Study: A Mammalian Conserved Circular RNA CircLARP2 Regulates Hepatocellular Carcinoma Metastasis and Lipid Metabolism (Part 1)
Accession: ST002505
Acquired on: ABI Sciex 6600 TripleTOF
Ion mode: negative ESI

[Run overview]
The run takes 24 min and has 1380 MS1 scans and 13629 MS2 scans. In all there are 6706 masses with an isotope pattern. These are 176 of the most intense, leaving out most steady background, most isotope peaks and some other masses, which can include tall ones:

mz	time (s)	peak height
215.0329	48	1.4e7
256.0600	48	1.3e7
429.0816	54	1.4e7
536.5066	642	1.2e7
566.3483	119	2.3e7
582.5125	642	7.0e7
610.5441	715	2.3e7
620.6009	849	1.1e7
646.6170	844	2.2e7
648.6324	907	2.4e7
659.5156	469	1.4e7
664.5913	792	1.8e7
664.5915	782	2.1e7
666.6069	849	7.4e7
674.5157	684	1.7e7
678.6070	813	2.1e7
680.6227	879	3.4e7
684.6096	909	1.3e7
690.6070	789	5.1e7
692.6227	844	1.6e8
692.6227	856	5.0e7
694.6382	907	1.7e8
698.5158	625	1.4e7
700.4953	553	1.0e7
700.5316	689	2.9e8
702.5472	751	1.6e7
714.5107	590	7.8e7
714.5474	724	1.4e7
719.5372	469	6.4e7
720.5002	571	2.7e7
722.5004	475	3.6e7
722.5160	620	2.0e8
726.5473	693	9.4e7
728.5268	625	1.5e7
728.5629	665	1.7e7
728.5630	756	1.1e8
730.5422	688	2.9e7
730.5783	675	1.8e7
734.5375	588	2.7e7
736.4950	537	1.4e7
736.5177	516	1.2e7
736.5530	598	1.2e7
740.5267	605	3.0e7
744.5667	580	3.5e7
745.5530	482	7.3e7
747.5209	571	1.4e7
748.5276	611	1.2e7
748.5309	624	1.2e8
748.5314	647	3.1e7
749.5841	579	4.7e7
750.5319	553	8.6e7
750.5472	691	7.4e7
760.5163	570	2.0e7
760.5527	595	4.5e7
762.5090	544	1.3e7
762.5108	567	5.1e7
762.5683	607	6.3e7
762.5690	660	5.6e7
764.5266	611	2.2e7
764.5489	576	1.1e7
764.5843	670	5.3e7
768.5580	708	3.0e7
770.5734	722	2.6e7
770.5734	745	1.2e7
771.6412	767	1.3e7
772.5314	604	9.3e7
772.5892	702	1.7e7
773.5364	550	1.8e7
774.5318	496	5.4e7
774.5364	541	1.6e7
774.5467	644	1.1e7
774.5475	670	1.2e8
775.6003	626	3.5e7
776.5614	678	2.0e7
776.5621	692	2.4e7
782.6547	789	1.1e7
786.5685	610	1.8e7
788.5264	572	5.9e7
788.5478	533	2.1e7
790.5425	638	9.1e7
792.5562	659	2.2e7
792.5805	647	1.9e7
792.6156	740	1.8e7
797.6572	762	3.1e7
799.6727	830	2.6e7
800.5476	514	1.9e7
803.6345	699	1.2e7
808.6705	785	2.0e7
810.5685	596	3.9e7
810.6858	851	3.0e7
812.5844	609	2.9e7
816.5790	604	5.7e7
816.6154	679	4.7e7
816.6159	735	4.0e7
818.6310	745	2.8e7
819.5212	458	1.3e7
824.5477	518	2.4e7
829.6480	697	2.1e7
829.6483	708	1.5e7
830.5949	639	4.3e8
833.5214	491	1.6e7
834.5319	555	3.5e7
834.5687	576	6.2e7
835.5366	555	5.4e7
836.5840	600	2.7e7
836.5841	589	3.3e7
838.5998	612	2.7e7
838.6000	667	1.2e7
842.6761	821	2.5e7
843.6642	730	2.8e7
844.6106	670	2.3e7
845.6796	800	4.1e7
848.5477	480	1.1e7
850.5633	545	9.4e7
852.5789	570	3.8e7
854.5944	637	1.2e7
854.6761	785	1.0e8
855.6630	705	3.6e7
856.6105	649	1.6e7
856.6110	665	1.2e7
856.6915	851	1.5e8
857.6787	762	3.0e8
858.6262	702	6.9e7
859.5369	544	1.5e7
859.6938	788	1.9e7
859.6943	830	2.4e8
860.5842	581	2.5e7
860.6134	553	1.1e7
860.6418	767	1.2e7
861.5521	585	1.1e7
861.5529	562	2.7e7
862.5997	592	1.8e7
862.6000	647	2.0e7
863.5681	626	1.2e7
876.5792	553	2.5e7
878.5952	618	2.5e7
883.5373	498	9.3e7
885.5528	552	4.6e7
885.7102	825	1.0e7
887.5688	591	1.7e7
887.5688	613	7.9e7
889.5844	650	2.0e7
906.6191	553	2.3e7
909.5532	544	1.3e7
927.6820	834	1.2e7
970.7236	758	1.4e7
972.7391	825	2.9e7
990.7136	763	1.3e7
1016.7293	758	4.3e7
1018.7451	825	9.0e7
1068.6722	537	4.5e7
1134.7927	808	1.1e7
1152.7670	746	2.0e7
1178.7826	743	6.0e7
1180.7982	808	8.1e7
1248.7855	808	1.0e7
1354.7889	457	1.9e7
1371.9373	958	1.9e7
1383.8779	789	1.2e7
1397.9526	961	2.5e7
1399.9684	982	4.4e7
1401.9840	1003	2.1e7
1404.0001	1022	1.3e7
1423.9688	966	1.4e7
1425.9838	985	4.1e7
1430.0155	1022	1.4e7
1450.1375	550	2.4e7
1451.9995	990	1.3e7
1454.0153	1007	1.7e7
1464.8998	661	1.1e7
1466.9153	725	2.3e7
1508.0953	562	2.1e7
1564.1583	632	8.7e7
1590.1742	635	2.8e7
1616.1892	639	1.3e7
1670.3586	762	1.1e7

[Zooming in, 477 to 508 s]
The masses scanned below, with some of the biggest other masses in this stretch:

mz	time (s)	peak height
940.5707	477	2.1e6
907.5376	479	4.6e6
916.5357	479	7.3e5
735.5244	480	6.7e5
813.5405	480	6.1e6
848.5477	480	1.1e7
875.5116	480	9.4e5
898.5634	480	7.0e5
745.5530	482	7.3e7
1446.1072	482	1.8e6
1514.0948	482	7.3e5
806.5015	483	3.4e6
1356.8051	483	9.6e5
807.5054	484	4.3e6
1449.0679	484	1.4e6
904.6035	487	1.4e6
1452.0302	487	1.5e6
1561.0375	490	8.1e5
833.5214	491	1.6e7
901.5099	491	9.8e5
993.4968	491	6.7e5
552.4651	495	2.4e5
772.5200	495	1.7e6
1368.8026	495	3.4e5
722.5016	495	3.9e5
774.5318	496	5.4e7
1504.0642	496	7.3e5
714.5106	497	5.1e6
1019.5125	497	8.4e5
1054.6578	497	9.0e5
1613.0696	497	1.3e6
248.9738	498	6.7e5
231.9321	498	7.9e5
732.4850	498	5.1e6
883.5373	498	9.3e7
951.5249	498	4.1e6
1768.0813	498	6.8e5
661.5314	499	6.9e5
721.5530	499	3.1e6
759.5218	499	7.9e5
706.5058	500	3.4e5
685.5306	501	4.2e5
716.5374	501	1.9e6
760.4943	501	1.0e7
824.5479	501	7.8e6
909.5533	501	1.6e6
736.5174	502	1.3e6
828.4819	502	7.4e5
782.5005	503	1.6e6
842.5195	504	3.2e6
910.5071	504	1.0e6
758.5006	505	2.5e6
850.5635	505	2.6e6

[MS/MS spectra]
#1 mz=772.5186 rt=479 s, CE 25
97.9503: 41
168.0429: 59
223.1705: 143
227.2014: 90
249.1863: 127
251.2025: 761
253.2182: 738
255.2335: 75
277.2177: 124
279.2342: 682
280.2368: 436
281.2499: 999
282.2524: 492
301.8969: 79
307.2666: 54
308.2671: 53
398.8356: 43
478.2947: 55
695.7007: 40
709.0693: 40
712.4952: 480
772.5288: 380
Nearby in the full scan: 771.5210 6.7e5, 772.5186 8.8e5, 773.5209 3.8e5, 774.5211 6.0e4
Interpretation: PC 16:1_16:2, C40H74NO8P, [M+HCOO]-; phosphatidylcholine by its class-specific fragments.
Fragment ions:
  m/z 168.0429 C4H11NO4P-
  m/z 223.1705 C14H23O2-
  m/z 227.2014 C14H27O2-
  m/z 249.1863 C16H25O2-
  m/z 251.2025 C16H27O2-
  m/z 253.2182 C16H29O2-
  m/z 255.2335 C16H31O2-
  m/z 277.2177 C18H29O2-
  m/z 279.2342 C18H31O2-
  m/z 281.2499 C18H33O2-
  m/z 478.2947 C23H45NO7P-
  m/z 712.4952 C39H71NO8P- (C2H4O2 lost)

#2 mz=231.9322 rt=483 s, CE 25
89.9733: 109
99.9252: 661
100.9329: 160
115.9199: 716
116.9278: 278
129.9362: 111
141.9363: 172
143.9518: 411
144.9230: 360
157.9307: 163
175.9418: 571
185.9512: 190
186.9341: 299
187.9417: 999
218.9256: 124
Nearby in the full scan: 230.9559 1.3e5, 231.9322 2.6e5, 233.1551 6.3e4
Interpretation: Likely inorganic or metal-containing ion.

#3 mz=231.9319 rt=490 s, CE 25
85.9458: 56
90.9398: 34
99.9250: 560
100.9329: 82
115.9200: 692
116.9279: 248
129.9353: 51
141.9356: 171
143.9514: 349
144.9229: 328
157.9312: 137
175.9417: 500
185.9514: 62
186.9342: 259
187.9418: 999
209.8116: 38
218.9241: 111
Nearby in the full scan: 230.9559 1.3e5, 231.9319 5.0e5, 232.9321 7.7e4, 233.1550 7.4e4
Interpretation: Likely inorganic or metal-containing ion.

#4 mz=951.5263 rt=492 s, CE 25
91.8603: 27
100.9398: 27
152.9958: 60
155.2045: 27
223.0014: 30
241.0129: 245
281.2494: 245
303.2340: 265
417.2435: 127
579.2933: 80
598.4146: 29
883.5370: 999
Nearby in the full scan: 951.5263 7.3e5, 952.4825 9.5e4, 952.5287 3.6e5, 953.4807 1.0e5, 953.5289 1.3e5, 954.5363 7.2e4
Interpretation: [M-H+HCOONa]- of PI 38:5, C47H81O13P. This ion alone may not settle the call.
Fragment ions:
  m/z 281.2494 C18H33O2-
  m/z 303.2340 C20H31O2-
  m/z 579.2933 C25H49NaO11P-

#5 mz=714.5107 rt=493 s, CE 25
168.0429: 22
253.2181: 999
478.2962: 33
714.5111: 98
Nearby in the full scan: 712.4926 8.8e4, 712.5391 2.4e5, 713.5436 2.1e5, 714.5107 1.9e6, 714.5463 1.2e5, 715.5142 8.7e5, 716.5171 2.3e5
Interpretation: C39H73NO8P-; most likely C39H74NO8P as [M-H]-. No structure assigned.
Fragment ions:
  m/z 253.2181 C16H29O2-
  m/z 714.5111 C39H73NO8P- precursor
Ranked candidates for C39H74NO8P [M-H]-:
  CCCCCCC=CCCCCCCCC(=O)OCC(COP(=O)(O)OCCN(C)C)OC(=O)CCCCCCCC=CCCCCCC: 0.22
  none of these: 0.78

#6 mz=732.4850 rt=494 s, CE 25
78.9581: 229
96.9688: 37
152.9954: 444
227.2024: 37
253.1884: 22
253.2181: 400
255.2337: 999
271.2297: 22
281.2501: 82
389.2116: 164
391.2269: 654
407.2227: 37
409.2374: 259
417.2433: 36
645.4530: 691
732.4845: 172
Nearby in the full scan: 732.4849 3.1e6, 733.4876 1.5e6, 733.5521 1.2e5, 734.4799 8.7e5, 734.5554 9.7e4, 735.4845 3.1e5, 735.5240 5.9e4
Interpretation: PS 16:0_16:1, C38H72NO10P, [M-H]-; phosphatidylserine by its class-specific fragments. Chain lengths come from the fragments; sn-positions and double-bond positions are open.
Fragment ions:
  m/z 152.9954 C3H6O5P-
  m/z 253.2181 C16H29O2-
  m/z 255.2337 C16H31O2-
  m/z 281.2501 C18H33O2-
  m/z 389.2116 C19H34O6P-
  m/z 391.2269 C19H36O6P-
  m/z 409.2374 C19H38O7P-
  m/z 645.4530 C35H66O8P- (C3H5NO2 lost)
  m/z 732.4845 C38H71NO10P- precursor

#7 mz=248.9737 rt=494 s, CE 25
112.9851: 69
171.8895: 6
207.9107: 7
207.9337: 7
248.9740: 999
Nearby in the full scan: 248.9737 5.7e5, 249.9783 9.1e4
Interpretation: Likely inorganic or metal-containing ion.

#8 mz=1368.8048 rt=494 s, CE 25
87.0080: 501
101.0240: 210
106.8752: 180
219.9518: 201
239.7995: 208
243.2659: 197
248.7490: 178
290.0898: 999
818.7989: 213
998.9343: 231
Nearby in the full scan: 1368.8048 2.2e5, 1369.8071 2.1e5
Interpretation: Tentative composition C66H118N3O26-.
Fragment ions:
  m/z 101.0240 C4H5O3-
  m/z 290.0898 C11H16NO8-
Ranked candidates for C66H119N3O26 [M-H]-:
  GM2 d20:1/15:0, CCCCCCCCCCCCCCCC=CC(O)C(COC1OC(CO)C(OC2OC(CO)C(OC3OC(CO)C(O)C(O)C3NC(C)=O)C(OC3(C(=O)O)CC(O)C(NC(C)=O)C(C(O)C(O)CO)O3)C2O)C(O)C1O)NC(=O)CCCCCCCCCCCCCC: 0.27
  GM2 d18:1/17:0, CCCCCCCCCCCCCC=CC(O)C(COC1OC(CO)C(OC2OC(CO)C(OC3OC(CO)C(O)C(O)C3NC(C)=O)C(OC3(C(=O)O)CC(O)C(NC(C)=O)C(C(O)C(O)CO)O3)C2O)C(O)C1O)NC(=O)CCCCCCCCCCCCCCCC: 0.07
  none of these: 0.66

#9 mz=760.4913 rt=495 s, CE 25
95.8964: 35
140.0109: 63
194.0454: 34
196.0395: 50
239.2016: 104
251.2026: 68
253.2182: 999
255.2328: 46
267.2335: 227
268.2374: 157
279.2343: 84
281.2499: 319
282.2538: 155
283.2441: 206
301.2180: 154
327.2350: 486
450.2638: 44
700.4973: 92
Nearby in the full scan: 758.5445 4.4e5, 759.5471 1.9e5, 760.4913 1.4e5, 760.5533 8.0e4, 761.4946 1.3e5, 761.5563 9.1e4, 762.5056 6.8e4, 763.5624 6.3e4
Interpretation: C43H71NO8P-; most likely C43H72NO8P as [M-H]-. No structure assigned.
Fragment ions:
  m/z 196.0395 C5H11NO5P-
  m/z 239.2016 C15H27O2-
  m/z 251.2026 C16H27O2-
  m/z 253.2182 C16H29O2-
  m/z 255.2328 C16H31O2-
  m/z 267.2335 C17H31O2-
  m/z 279.2343 C18H31O2-
  m/z 281.2499 C18H33O2-
  m/z 283.2441 C21H31-
  m/z 301.2180 C20H29O2-
  m/z 327.2350 C22H31O2-
  m/z 450.2638 C21H41NO7P-

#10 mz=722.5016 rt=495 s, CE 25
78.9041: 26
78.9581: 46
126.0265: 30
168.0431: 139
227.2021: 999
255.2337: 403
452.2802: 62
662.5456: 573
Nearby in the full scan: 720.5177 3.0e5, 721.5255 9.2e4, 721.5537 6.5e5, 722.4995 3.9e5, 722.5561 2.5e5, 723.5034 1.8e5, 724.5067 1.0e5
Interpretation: A weak lead: PC 28:0, C36H72NO8P, [M+HCOO]-.
Fragment ions:
  m/z 168.0431 C4H11NO4P-
  m/z 227.2021 C14H27O2-
  m/z 255.2337 C16H31O2-
  m/z 452.2802 C21H43NO7P-

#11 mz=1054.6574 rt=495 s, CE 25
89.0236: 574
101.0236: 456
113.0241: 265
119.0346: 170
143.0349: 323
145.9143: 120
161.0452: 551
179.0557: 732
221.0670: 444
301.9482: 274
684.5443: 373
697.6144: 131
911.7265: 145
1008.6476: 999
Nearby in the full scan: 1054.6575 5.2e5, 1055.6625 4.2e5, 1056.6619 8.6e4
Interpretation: C52H96NO20-; most likely C51H95NO18 as [M+HCOO]-. No structure assigned. Class: Sphingolipids.
Fragment ions:
  m/z 113.0241 C5H5O3-
  m/z 119.0346 C4H7O4-
  m/z 143.0349 C6H7O4-
  m/z 161.0452 C6H9O5-
  m/z 179.0557 C6H11O6-
  m/z 221.0670 C8H13O7-
  m/z 684.5443 C39H74NO8-
  m/z 697.6144 C46H81O4-
  m/z 1008.6476 C51H94NO18- (CH2O2 lost)
Ranked candidates for C51H95NO18 [M+HCOO]-:
  CCCCCCCCCCCCCC=CC(O)C(COC1OC(CO)C(OC2OC(CO)C(OC3OC(CO)C(O)C(O)C3O)C(O)C2O)C(O)C1O)NC(=O)CCCCCCCCCCCCCC: 0.09
  CCCCCCCCCCCCCCCC=CC(O)C(COC1OC(CO)C(OC2OC(CO)C(OC3OC(CO)C(O)C(O)C3O)C(O)C2O)C(O)C1O)NC(=O)CCCCCCCCCCCC: 0.03
  iGb3Cer d18:1/15:0, CCCCCCCCCCCCCC=CC(O)C(COC1OC(CO)C(OC2OC(CO)C(O)C(OC3OC(CO)C(O)C(O)C3O)C2O)C(O)C1O)NC(=O)CCCCCCCCCCCCCC: 0.03
  none of these: 0.85

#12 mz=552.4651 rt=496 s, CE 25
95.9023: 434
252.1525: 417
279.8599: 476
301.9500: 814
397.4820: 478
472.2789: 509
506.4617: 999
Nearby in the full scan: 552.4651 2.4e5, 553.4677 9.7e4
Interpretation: Tentative composition C33H62NO5-. Some main peaks are unassigned, so the spectrum may be mixed.

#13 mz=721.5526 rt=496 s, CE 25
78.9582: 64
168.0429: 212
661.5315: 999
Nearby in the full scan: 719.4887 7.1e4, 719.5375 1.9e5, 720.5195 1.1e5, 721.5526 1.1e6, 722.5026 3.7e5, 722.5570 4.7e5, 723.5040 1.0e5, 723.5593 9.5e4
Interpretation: Lipid: SM 32:0;O2 (C37H77N2O6P, [M+HCOO]-). Only the total of carbons and double bonds is known.
Fragment ions:
  m/z 168.0429 C4H11NO4P-
  m/z 661.5315 C36H74N2O6P- (C2H4O2 lost)

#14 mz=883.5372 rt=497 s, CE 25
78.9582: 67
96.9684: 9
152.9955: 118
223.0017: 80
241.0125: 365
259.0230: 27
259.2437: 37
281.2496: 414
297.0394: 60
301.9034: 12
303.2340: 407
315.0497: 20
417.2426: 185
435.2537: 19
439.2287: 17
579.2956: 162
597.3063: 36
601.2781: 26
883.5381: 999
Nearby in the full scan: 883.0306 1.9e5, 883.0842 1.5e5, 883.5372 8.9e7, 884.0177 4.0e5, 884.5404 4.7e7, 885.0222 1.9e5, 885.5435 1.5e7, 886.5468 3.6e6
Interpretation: Appears at about the same time as scan 4, and the two masses fit one molecule, C47H81O13P, as [M-H+HCOONa]- there and [M-H]- here. PI 18:1_20:4, C47H81O13P, [M-H]-; phosphatidylinositol by its class-specific fragments.
Fragment ions:
  m/z 152.9955 C3H6O5P-
  m/z 223.0017 C6H8O7P-
  m/z 241.0125 C6H10O8P-
  m/z 259.0230 C6H12O9P-
  m/z 259.2437 C19H31-
  m/z 281.2496 C18H33O2-
  m/z 297.0394 C9H14O9P-
  m/z 303.2340 C20H31O2-
  m/z 315.0497 C9H16O10P-
  m/z 417.2426 C21H38O6P-
  m/z 435.2537 C21H40O7P-
  m/z 439.2287 C30H31O3-
  m/z 579.2956 C27H48O11P-
  m/z 597.3063 C27H50O12P-
  m/z 883.5381 C47H80O13P- precursor

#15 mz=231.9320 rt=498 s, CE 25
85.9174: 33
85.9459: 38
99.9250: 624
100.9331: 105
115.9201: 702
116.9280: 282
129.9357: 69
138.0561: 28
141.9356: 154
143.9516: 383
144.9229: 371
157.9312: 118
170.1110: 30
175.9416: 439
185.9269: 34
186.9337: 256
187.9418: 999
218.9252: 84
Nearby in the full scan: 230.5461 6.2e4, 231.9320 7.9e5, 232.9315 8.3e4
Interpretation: Likely inorganic or metal-containing ion.

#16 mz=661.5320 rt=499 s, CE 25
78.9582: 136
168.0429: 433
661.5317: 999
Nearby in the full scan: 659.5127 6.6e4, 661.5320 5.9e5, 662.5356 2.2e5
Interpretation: Elutes with scan 13, which has this ion among its fragments, so it may be a piece formed before the scan. Without that clue: A weak lead: SM 31:0;O2, C36H75N2O6P, [M-H]-.
Fragment ions:
  m/z 168.0429 C4H11NO4P-
  m/z 661.5317 C36H74N2O6P- precursor

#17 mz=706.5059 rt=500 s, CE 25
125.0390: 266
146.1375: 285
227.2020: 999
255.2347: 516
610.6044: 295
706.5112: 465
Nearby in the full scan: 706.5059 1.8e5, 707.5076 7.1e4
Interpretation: A weak lead: PE 32:0;O, C37H74NO9P, [M-H]-.
Fragment ions:
  m/z 227.2020 C14H27O2-
  m/z 255.2347 C16H31O2-
  m/z 706.5112 C37H73NO9P- precursor

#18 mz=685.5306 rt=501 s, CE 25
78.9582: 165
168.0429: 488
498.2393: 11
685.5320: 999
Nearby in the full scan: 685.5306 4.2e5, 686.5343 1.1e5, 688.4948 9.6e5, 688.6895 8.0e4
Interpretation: C38H74N2O6P-; most likely C38H75N2O6P as [M-H]-. No structure assigned. A better scan would help confirm this.
Fragment ions:
  m/z 168.0429 C4H11NO4P-
  m/z 685.5320 C38H74N2O6P- precursor

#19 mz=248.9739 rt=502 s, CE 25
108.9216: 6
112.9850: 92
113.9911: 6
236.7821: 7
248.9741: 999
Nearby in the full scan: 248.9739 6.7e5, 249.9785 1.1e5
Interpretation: Likely inorganic or metal-containing ion.

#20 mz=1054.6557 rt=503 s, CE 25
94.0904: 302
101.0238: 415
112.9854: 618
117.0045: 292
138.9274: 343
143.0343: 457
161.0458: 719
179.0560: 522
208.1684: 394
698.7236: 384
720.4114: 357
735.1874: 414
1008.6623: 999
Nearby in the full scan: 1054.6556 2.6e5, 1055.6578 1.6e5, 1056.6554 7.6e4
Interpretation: Tentative composition C52H96NO20-.

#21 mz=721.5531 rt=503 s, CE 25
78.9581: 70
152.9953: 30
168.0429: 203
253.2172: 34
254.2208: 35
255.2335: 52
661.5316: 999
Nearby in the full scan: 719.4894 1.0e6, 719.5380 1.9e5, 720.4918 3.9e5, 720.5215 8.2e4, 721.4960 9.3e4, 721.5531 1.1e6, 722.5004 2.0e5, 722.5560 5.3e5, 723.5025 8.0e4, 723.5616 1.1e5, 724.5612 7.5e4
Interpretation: Level 3: SM 32:0;O2 | C37H77N2O6P | [M+HCOO]-. Only the total of carbons and double bonds is known.
Fragment ions:
  m/z 168.0429 C4H11NO4P-
  m/z 255.2335 C16H31O2-
  m/z 661.5316 C36H74N2O6P- (C2H4O2 lost)

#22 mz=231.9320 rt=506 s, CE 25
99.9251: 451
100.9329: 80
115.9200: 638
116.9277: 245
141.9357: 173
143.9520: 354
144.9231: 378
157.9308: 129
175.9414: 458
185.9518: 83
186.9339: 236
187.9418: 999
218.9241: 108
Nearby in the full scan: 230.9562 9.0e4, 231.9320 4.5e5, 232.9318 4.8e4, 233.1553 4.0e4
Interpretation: Likely inorganic or metal-containing ion.

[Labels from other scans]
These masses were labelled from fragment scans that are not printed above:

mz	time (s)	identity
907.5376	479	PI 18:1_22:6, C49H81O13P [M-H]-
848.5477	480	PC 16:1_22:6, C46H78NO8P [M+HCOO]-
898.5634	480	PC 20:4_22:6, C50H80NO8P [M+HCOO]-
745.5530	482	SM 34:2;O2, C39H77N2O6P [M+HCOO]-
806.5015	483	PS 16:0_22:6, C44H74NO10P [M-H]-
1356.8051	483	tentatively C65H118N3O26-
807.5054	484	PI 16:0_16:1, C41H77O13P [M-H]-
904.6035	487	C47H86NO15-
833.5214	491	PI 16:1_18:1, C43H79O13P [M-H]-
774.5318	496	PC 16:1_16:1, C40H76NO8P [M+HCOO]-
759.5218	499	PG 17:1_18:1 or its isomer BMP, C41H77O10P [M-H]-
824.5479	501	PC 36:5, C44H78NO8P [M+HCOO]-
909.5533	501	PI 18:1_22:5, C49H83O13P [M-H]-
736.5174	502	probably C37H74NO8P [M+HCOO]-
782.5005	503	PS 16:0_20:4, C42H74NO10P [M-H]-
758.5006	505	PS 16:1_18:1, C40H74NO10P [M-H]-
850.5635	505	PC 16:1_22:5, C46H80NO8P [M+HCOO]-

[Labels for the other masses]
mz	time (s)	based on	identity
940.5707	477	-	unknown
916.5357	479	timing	probably [M+HCOO+HCOONa]- of the molecule that gives 848.5477 (PC 16:1_22:6)
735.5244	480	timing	probably [M+Cl]- of the molecule that gives 745.5530 (SM 34:2;O2)
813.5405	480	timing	probably [M+HCOO+HCOONa]- of the molecule that gives 745.5530 (SM 34:2;O2)
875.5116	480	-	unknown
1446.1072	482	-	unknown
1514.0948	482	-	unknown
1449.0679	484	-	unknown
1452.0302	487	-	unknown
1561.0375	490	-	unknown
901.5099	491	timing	probably [M-H+HCOONa]- of the molecule that gives 833.5214 (PI 16:1_18:1)
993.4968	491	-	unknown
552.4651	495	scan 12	tentatively C33H62NO5- (the spectrum may be mixed)
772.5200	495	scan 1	PC 16:1_16:2, C40H74NO8P [M+HCOO]-
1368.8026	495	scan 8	tentatively C66H118N3O26-
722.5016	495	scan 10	tentatively PC 28:0, C36H72NO8P [M+HCOO]-
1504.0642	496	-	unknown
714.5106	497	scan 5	probably C39H74NO8P [M-H]-
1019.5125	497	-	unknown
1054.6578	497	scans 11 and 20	probably C51H95NO18 [M+HCOO]-
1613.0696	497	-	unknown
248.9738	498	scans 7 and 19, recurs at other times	probably an inorganic or metal-containing ion (perhaps background, or a peak's tail)
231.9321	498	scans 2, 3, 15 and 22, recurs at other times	probably an inorganic or metal-containing ion (perhaps background, or a peak's tail)
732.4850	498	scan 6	PS 16:0_16:1, C38H72NO10P [M-H]-
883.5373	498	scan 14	PI 18:1_20:4, C47H81O13P [M-H]-
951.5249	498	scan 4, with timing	probably [M-H+HCOONa]- of the molecule that gives 883.5373 (PI 18:1_20:4)
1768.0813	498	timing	probably [2M-H]- of the molecule that gives 883.5373 (PI 18:1_20:4)
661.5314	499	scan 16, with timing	tentatively SM 31:0;O2, C36H75N2O6P [M-H]-, though it may just be an in-source fragment of the molecule that gives 721.5530 (SM 32:0;O2)
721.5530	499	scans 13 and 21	SM 32:0;O2, C37H77N2O6P [M+HCOO]-
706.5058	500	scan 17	tentatively PE 32:0;O, C37H74NO9P [M-H]-
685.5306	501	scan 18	probably C38H75N2O6P [M-H]-
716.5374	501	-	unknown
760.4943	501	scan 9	probably C43H72NO8P [M-H]-
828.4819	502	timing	probably [M-H+HCOONa]- of the molecule that gives 760.4943 (C43H72NO8P)
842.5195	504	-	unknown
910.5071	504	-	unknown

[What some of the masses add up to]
- At 480 s, 2 masses probably come from one molecule, PC 16:1_22:6 (C46H78NO8P): 848.5477 [M+HCOO]- and 916.5357 [M+HCOO+HCOONa]-.
- At 482 s, 3 masses probably come from one molecule, SM 34:2;O2 (C39H77N2O6P): 745.5530 [M+HCOO]-, 735.5244 [M+Cl]- and 813.5405 [M+HCOO+HCOONa]-.
- At 491 s, 2 masses probably come from one molecule, PI 16:1_18:1 (C43H79O13P): 833.5214 [M-H]- and 901.5099 [M-H+HCOONa]-.
- At 498 s, 3 masses probably come from one molecule, PI 18:1_20:4 (C47H81O13P): 883.5373 [M-H]-, 951.5249 [M-H+HCOONa]- and 1768.0813 [2M-H]-.
- At 501 s, 2 masses probably come from one molecule, C43H72NO8P: 760.4943 [M-H]- and 828.4819 [M-H+HCOONa]-.